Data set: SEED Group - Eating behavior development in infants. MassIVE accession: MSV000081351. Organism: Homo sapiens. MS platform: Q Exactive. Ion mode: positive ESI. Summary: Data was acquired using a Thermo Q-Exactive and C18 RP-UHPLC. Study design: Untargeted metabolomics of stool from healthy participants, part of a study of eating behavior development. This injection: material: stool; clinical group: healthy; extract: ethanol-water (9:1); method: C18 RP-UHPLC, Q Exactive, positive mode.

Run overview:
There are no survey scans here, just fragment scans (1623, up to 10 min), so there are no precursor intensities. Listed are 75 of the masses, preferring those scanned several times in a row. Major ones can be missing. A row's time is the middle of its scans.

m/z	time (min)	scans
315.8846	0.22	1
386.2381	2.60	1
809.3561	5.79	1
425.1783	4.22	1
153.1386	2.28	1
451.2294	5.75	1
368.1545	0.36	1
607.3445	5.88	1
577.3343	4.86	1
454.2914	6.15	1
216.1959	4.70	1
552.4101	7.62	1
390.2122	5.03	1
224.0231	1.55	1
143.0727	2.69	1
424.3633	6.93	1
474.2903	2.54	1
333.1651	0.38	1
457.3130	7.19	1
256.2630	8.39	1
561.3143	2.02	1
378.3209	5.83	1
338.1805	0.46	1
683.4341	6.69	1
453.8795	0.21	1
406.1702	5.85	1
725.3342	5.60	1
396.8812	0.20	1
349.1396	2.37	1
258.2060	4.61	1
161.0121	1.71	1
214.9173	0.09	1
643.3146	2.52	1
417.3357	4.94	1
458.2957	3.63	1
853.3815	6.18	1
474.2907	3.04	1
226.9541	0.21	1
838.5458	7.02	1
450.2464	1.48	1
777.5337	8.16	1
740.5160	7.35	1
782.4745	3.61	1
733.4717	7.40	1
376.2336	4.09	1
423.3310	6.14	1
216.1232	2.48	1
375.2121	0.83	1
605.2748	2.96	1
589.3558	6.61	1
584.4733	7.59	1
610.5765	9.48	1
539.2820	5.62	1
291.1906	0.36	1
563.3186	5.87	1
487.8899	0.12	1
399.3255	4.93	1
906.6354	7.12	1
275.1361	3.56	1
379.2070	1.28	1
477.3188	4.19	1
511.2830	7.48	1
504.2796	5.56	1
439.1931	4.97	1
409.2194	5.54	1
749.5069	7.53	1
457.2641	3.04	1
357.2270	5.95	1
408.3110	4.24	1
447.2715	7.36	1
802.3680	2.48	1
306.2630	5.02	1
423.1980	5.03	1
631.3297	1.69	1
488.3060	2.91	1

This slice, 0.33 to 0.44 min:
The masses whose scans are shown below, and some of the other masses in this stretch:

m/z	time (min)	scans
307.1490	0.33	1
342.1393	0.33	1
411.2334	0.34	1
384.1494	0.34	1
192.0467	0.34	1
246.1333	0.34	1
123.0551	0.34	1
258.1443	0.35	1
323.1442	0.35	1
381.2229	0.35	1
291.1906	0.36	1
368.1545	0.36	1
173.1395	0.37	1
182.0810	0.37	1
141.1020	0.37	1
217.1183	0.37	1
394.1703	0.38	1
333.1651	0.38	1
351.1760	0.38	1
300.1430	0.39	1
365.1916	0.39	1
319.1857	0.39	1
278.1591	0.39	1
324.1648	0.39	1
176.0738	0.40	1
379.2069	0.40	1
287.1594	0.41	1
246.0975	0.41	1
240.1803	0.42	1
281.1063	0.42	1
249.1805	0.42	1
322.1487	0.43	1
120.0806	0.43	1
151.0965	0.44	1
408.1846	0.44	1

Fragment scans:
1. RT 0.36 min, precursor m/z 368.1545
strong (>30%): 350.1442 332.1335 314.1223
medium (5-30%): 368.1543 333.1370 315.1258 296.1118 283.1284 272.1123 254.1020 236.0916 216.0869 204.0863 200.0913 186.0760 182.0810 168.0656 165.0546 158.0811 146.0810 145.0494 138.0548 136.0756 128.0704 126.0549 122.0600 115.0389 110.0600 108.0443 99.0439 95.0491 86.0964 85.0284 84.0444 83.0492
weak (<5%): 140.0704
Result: Likely formula C14H25NO10 ([M+H]+, ion C14H26NO10+). Estimated probability 0.92.
Peak formulas, by exact mass:
- 83.0492 = C5H7O+
- 84.0444 = C4H6NO+
- 85.0284 = C4H5O2+
- 86.0964 = C5H12N+
- 95.0491 = C6H7O+
- 99.0439 = C5H7O2+
- 108.0443 = C6H6NO+
- 110.0600 = C6H8NO+
- 115.0389 = C5H7O3+
- 122.0600 = C7H8NO+
- 126.0549 = C6H8NO2+
- 128.0704 = C6H10NO2+
- 136.0756 = C8H10NO+
- 138.0548 = C7H8NO2+
- 140.0704 = C7H10NO2+
- 145.0494 = C6H9O4+
- 146.0810 = C6H12NO3+
- 158.0811 = C7H12NO3+
- 165.0546 = C9H9O3+
- 168.0656 = C8H10NO3+
- 182.0810 = C9H12NO3+
- 186.0760 = C8H12NO4+
- 200.0913 = C9H14NO4+
- 204.0863 = C8H14NO5+
- 216.0869 = C9H14NO5+
- 236.0916 = C12H14NO4+
- 254.1020 = C12H16NO5+
- 272.1123 = C12H18NO6+
- 296.1118 = C14H18NO6+
- 314.1223 = C14H20NO7+ loss of 3 H2O
- 332.1335 = C14H22NO8+ loss of 2 H2O
- 350.1442 = C14H24NO9+ loss of H2O
- 368.1543 = C14H26NO10+ (precursor)
Candidates for C14H25NO10 [M+H]+, with the chance of each:
- CC(=O)NC1C(O)C(O)C(CO)OC1(O)C1OC(C)C(O)C(O)C1O, p=7%
- CC(=O)NC1C(O)OC(C(O)C2OC(C)C(O)C(O)C2O)C(O)C1O, p=4%
- other, p=89%

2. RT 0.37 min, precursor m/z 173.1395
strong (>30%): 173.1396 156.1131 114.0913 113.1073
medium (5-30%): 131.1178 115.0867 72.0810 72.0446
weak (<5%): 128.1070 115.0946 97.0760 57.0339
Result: [M+H]+ of Acetylagmatine (C7H16N4O); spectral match. CC(=O)NCCCCN=C(N)N.
Peak formulas, by exact mass:
- 113.1073 = C6H13N2+ loss of CH4N2O
- 114.0913 = C6H12NO+ (piece *CCCCNC(C)=O)
- 115.0867 = C5H11N2O+ loss of C2H6N2
- 131.1178 = C6H15N2O+ loss of CH2N2
- 156.1131 = C7H14N3O+ loss of NH3
- 173.1396 = C7H17N4O+ (precursor)

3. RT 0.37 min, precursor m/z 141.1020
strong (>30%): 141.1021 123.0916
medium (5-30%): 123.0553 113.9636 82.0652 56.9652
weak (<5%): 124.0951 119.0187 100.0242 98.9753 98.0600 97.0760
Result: Likely formula C7H12N2O ([M+H]+, ion C7H13N2O+). Estimated probability 0.94.
Peak formulas, by exact mass:
- 82.0652 = C5H8N+ loss of C2H5NO
- 97.0760 = C5H9N2+ loss of C2H4O
- 98.0600 = C5H8NO+ loss of C2H5N
- 123.0916 = C7H11N2+ loss of H2O
- 141.1021 = C7H13N2O+ (precursor)

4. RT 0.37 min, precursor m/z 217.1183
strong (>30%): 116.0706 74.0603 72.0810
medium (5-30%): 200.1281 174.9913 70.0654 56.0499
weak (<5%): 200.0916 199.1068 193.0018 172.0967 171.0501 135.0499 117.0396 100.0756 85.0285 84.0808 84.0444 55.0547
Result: Likely formula C9H16N2O4 ([M+H]+, ion C9H17N2O4+). Estimated probability 0.97. Class: Carboxylic acids and derivatives.
Peak formulas, by exact mass:
- 56.0499 = C3H6N+
- 70.0654 = C4H8N+
- 72.0810 = C4H10N+
- 74.0603 = C3H8NO+
- 84.0808 = C5H10N+
- 116.0706 = C5H10NO2+
- 199.1068 = C9H15N2O3+ loss of H2O
- 200.0916 = C9H14NO4+ loss of NH3

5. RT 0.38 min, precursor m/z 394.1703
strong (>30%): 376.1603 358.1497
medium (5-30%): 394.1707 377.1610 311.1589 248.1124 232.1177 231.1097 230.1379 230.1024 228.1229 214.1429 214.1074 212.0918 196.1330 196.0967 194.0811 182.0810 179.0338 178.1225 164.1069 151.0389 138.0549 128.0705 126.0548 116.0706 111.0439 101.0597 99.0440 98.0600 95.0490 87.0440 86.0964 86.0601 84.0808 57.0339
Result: Ion formula C16H28NO10+; adduct and structure open. Estimated probability 0.99.
Peak formulas, by exact mass:
- 57.0339 = C3H5O+
- 84.0808 = C5H10N+
- 86.0601 = C4H8NO+
- 86.0964 = C5H12N+
- 87.0440 = C4H7O2+
- 95.0490 = C6H7O+
- 98.0600 = C5H8NO+
- 99.0440 = C5H7O2+
- 101.0597 = C5H9O2+
- 111.0439 = C6H7O2+
- 116.0706 = C5H10NO2+
- 126.0548 = C6H8NO2+
- 128.0705 = C6H10NO2+
- 138.0549 = C7H8NO2+
- 151.0389 = C8H7O3+
- 164.1069 = C10H14NO+
- 178.1225 = C11H16NO+
- 179.0338 = C9H7O4+
- 182.0810 = C9H12NO3+
- 194.0811 = C10H12NO3+
- 196.0967 = C10H14NO3+
- 196.1330 = C11H18NO2+
- 212.0918 = C10H14NO4+
- 214.1074 = C10H16NO4+
- 214.1429 = C11H20NO3+
- 228.1229 = C11H18NO4+
- 230.1024 = C10H16NO5+
- 230.1379 = C11H20NO4+
- 232.1177 = C10H18NO5+
- 248.1124 = C10H18NO6+
- 358.1497 = C16H24NO8+ loss of 2 H2O
- 376.1603 = C16H26NO9+ loss of H2O
- 394.1707 = C16H28NO10+ (precursor)

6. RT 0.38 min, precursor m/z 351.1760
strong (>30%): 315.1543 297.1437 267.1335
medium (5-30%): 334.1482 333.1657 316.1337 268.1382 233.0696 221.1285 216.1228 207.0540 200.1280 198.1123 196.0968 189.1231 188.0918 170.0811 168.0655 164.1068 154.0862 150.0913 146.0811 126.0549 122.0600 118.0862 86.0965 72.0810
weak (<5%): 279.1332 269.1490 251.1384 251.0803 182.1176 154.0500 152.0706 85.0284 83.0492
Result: Likely formula C14H26N2O8 ([M+H]+, ion C14H27N2O8+). Estimated probability 0.85.
Peak formulas, by exact mass:
- 72.0810 = C4H10N+
- 83.0492 = C5H7O+
- 85.0284 = C4H5O2+
- 86.0965 = C5H12N+
- 118.0862 = C5H12NO2+
- 122.0600 = C7H8NO+
- 126.0549 = C6H8NO2+
- 146.0811 = C6H12NO3+
- 150.0913 = C9H12NO+
- 154.0862 = C8H12NO2+
- 164.1068 = C10H14NO+
- 168.0655 = C8H10NO3+
- 170.0811 = C8H12NO3+
- 182.1176 = C10H16NO2+
- 188.0918 = C8H14NO4+
- 189.1231 = C8H17N2O3+
- 198.1123 = C10H16NO3+
- 200.1280 = C10H18NO3+
- 216.1228 = C10H18NO4+
- 221.1285 = C12H17N2O2+
- 267.1335 = C13H19N2O4+
- 269.1490 = C13H21N2O4+
- 297.1437 = C14H21N2O5+ loss of 3 H2O
- 315.1543 = C14H23N2O6+ loss of 2 H2O
- 333.1657 = C14H25N2O7+ loss of H2O

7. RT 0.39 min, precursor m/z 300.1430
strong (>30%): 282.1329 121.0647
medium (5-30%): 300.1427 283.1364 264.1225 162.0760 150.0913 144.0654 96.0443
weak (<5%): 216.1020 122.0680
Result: Likely formula C14H21NO6 ([M+H]+, ion C14H22NO6+). Estimated probability 1.00.
Peak formulas, by exact mass:
- 96.0443 = C5H6NO+
- 121.0647 = C8H9O+
- 144.0654 = C6H10NO3+
- 150.0913 = C9H12NO+
- 162.0760 = C6H12NO4+
- 216.1020 = C13H14NO2+
- 264.1225 = C14H18NO4+ loss of 2 H2O
- 282.1329 = C14H20NO5+ loss of H2O
- 300.1427 = C14H22NO6+ (precursor)
Candidates for C14H21NO6 [M+H]+, with the chance of each:
- Oc1ccc(CCNCC2(O)OCC(O)C(O)C2O)cc1 (in silico), p=6%
- OCC1OC(O)(CNCCc2ccc(O)cc2)C(O)C1O (in silico), p=5%
- other, p=89%

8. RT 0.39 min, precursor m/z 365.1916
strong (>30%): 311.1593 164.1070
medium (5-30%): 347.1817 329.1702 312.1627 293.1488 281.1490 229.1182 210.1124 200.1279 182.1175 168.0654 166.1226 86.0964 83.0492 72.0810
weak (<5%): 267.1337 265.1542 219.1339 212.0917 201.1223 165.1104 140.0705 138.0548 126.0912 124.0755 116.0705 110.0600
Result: Tentative composition C15H29N2O8+. Estimated probability 0.63.
Peak formulas, by exact mass:
- 72.0810 = C4H10N+
- 83.0492 = C5H7O+
- 86.0964 = C5H12N+
- 126.0912 = C7H12NO+
- 138.0548 = C7H8NO2+
- 140.0705 = C7H10NO2+
- 164.1070 = C10H14NO+
- 166.1226 = C10H16NO+
- 168.0654 = C8H10NO3+
- 182.1175 = C10H16NO2+
- 200.1279 = C10H18NO3+
- 219.1339 = C9H19N2O4+
- 229.1182 = C10H17N2O4+
- 267.1337 = C13H19N2O4+
- 281.1490 = C14H21N2O4+
- 293.1488 = C15H21N2O4+
- 311.1593 = C15H23N2O5+ loss of 3 H2O
- 329.1702 = C15H25N2O6+ loss of 2 H2O
- 347.1817 = C15H27N2O7+ loss of H2O

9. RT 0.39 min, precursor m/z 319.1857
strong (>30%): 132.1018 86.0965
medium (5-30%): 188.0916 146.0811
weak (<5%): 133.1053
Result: Likely formula C14H26N2O6 ([M+H]+, ion C14H27N2O6+). Estimated probability 0.99. Class: Carboxylic acids and derivatives.
Peak formulas, by exact mass:
- 86.0965 = C5H12N+
- 132.1018 = C6H14NO2+
- 146.0811 = C6H12NO3+
- 188.0916 = C8H14NO4+

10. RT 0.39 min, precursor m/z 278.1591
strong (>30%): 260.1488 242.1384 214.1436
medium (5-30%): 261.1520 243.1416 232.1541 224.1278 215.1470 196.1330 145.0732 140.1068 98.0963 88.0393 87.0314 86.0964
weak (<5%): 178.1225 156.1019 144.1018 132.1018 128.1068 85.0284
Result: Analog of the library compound (CC(C)CC(NC(C=O)C(O)C(O)C(O)CO)C(=O)O); mass difference -15.9949, -O. So [M+H]+ of C12H23NO6. The formula is firmer than the structure.
Peak formulas, by exact mass:
- 85.0284 = C4H5O2+
- 86.0964 = C5H12N+
- 128.1068 = C7H14NO+
- 132.1018 = C6H14NO2+
- 140.1068 = C8H14NO+
- 178.1225 = C11H16NO+
- 196.1330 = C11H18NO2+
- 214.1436 = C11H20NO3+ loss of CH2O2 + H2O
- 224.1278 = C12H18NO3+ loss of 3 H2O
- 232.1541 = C11H22NO4+ loss of CH2O2
- 242.1384 = C12H20NO4+ loss of 2 H2O
- 260.1488 = C12H22NO5+ loss of H2O

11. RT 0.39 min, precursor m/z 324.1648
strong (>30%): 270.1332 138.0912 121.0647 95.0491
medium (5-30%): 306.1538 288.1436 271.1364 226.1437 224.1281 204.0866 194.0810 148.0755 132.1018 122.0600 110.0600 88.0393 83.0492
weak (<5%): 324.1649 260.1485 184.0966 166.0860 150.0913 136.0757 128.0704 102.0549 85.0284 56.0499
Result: Ion formula C13H26NO8+; adduct and structure open. Estimated probability 0.93.
Peak formulas, by exact mass:
- 56.0499 = C3H6N+
- 83.0492 = C5H7O+
- 88.0393 = C3H6NO2+
- 95.0491 = C6H7O+
- 102.0549 = C4H8NO2+
- 110.0600 = C6H8NO+
- 121.0647 = C8H9O+
- 122.0600 = C7H8NO+
- 132.1018 = C6H14NO2+
- 138.0912 = C8H12NO+
- 148.0755 = C9H10NO+
- 150.0913 = C9H12NO+
- 194.0810 = C10H12NO3+
- 204.0866 = C8H14NO5+
- 224.1281 = C12H18NO3+
- 226.1437 = C12H20NO3+
- 270.1332 = C13H20NO5+ loss of 3 H2O
- 288.1436 = C13H22NO6+ loss of 2 H2O
- 306.1538 = C13H24NO7+ loss of H2O
- 324.1649 = C13H26NO8+ (precursor)

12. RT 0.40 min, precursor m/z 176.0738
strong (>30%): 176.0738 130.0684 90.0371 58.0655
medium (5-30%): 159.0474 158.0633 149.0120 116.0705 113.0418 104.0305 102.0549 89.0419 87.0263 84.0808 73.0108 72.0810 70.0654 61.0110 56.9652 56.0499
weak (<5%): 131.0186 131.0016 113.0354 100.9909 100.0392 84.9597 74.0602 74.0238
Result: Likely formula C7H13NO2S ([M+H]+, ion C7H14NO2S+). Estimated probability 0.76. Class: Carboxylic acids and derivatives.
Peak formulas, by exact mass:
- 56.0499 = C3H6N+
- 58.0655 = C3H8N+
- 61.0110 = C2H5S+
- 70.0654 = C4H8N+
- 72.0810 = C4H10N+
- 73.0108 = C3H5S+
- 84.0808 = C5H10N+ loss of C2H4O2S
- 87.0263 = C4H7S+ loss of C3H7NO2
- 89.0419 = C4H9S+ loss of C3H5NO2
- 90.0371 = C3H8NS+ loss of C4H6O2
- 102.0549 = C4H8NO2+ loss of C3H6S
- 113.0418 = C6H9S+ loss of CH5NO2
- 116.0705 = C5H10NO2+ loss of C2H4S
- 130.0684 = C6H12NS+ loss of CH2O2
- 158.0633 = C7H12NOS+ loss of H2O
- 159.0474 = C7H11O2S+ loss of NH3
- 176.0738 = C7H14NO2S+ (precursor)
Candidates for C7H13NO2S [M+H]+, with the chance of each:
- 2,2-dimethyl-1,3-thiazinane-4-carboxylic acid, CC1(C)NC(C(=O)O)CCS1, p=46%
- 2-ethyl-1,3-thiazinane-4-carboxylic acid, CCC1NC(C(=O)O)CCS1, p=11%
- other, p=43%

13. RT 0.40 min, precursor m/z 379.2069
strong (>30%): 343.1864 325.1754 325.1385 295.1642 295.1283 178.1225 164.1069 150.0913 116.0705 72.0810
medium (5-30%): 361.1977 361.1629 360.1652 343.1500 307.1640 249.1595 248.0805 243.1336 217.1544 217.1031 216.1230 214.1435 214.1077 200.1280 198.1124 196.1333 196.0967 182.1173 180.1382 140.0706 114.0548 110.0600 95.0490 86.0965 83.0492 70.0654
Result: Likely formula C16H30N2O8 ([M+H]+, ion C16H31N2O8+). Estimated probability 0.88.
Peak formulas, by exact mass:
- 70.0654 = C4H8N+
- 72.0810 = C4H10N+
- 83.0492 = C5H7O+
- 86.0965 = C5H12N+
- 95.0490 = C6H7O+
- 110.0600 = C6H8NO+
- 114.0548 = C5H8NO2+
- 116.0705 = C5H10NO2+
- 140.0706 = C7H10NO2+
- 150.0913 = C9H12NO+
- 164.1069 = C10H14NO+
- 178.1225 = C11H16NO+
- 180.1382 = C11H18NO+
- 182.1173 = C10H16NO2+
- 196.0967 = C10H14NO3+
- 196.1333 = C11H18NO2+
- 198.1124 = C10H16NO3+
- 200.1280 = C10H18NO3+
- 214.1077 = C10H16NO4+
- 214.1435 = C11H20NO3+
- 216.1230 = C10H18NO4+
- 217.1544 = C10H21N2O3+
- 243.1336 = C11H19N2O4+
- 249.1595 = C14H21N2O2+
- 295.1283 = C14H19N2O5+
- 295.1642 = C15H23N2O4+
- 307.1640 = C16H23N2O4+
- 325.1754 = C16H25N2O5+ loss of 3 H2O
- 343.1864 = C16H27N2O6+ loss of 2 H2O
- 361.1977 = C16H29N2O7+ loss of H2O

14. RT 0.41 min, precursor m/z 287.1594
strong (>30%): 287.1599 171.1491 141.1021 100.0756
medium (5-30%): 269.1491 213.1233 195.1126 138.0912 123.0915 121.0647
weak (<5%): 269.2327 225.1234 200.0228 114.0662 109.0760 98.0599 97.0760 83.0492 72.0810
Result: Tentative composition C13H23N2O5+. A better scan would help confirm this. Estimated probability 0.66.
Peak formulas, by exact mass:
- 100.0756 = C5H10NO+
- 121.0647 = C8H9O+
- 123.0915 = C7H11N2+
- 138.0912 = C8H12NO+
- 141.1021 = C7H13N2O+
- 171.1491 = C9H19N2O+
- 195.1126 = C10H15N2O2+ loss of C3H8O3
- 213.1233 = C10H17N2O3+ loss of C3H6O2
- 269.1491 = C13H21N2O4+ loss of H2O
- 287.1599 = C13H23N2O5+ (precursor)

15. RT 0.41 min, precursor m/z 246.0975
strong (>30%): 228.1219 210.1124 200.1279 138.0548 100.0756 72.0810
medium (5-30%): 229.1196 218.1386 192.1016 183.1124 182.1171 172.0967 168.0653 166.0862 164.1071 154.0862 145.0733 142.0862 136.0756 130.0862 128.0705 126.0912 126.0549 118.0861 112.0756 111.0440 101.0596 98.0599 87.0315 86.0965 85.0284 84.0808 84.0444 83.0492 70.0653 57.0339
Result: Ion formula C10H16NO6+; adduct and structure open. Estimated probability 0.95.
Peak formulas, by exact mass:
- 57.0339 = C3H5O+
- 70.0653 = C4H8N+
- 72.0810 = C4H10N+
- 83.0492 = C5H7O+
- 84.0444 = C4H6NO+
- 84.0808 = C5H10N+
- 85.0284 = C4H5O2+
- 86.0965 = C5H12N+
- 98.0599 = C5H8NO+
- 100.0756 = C5H10NO+
- 101.0596 = C5H9O2+
- 111.0440 = C6H7O2+
- 112.0756 = C6H10NO+
- 118.0861 = C5H12NO2+
- 126.0549 = C6H8NO2+
- 126.0912 = C7H12NO+
- 128.0705 = C6H10NO2+
- 130.0862 = C6H12NO2+
- 136.0756 = C8H10NO+
- 138.0548 = C7H8NO2+
- 142.0862 = C7H12NO2+
- 154.0862 = C8H12NO2+ loss of C2H4O4
- 166.0862 = C9H12NO2+ loss of CH4O4
- 168.0653 = C8H10NO3+ loss of C2H6O3
- 172.0967 = C8H14NO3+ loss of C2H2O3

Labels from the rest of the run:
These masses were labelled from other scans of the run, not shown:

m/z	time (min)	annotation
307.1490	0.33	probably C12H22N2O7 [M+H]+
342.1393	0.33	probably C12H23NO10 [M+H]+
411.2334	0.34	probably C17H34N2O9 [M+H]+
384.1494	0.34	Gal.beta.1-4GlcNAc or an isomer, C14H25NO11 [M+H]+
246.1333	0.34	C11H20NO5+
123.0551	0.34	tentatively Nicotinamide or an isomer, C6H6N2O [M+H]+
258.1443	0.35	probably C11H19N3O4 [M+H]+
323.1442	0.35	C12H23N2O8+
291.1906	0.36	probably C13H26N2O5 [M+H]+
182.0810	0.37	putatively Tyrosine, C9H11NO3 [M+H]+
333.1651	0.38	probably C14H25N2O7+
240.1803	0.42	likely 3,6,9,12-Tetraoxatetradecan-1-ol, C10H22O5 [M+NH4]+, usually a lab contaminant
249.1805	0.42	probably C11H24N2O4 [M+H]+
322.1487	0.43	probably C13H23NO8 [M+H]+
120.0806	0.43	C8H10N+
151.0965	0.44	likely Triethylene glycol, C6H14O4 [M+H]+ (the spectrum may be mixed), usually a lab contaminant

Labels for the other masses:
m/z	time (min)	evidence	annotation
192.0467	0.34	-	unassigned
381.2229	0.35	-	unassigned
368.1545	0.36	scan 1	probably C14H25NO10 [M+H]+
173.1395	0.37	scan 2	putatively Acetylagmatine, C7H16N4O [M+H]+
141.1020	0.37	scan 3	probably C7H12N2O [M+H]+
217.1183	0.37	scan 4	probably C9H16N2O4 [M+H]+
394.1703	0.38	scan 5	C16H28NO10+
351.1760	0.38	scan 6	probably C14H26N2O8 [M+H]+
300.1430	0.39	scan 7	probably C14H21NO6 [M+H]+
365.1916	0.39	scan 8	tentatively C15H29N2O8+
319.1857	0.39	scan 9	probably C14H26N2O6 [M+H]+
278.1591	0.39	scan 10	probably C12H23NO6 [M+H]+
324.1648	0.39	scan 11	C13H26NO8+
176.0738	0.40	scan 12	probably C7H13NO2S [M+H]+
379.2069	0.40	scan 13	probably C16H30N2O8 [M+H]+
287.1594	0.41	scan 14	tentatively C13H23N2O5+
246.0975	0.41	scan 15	C10H16NO6+
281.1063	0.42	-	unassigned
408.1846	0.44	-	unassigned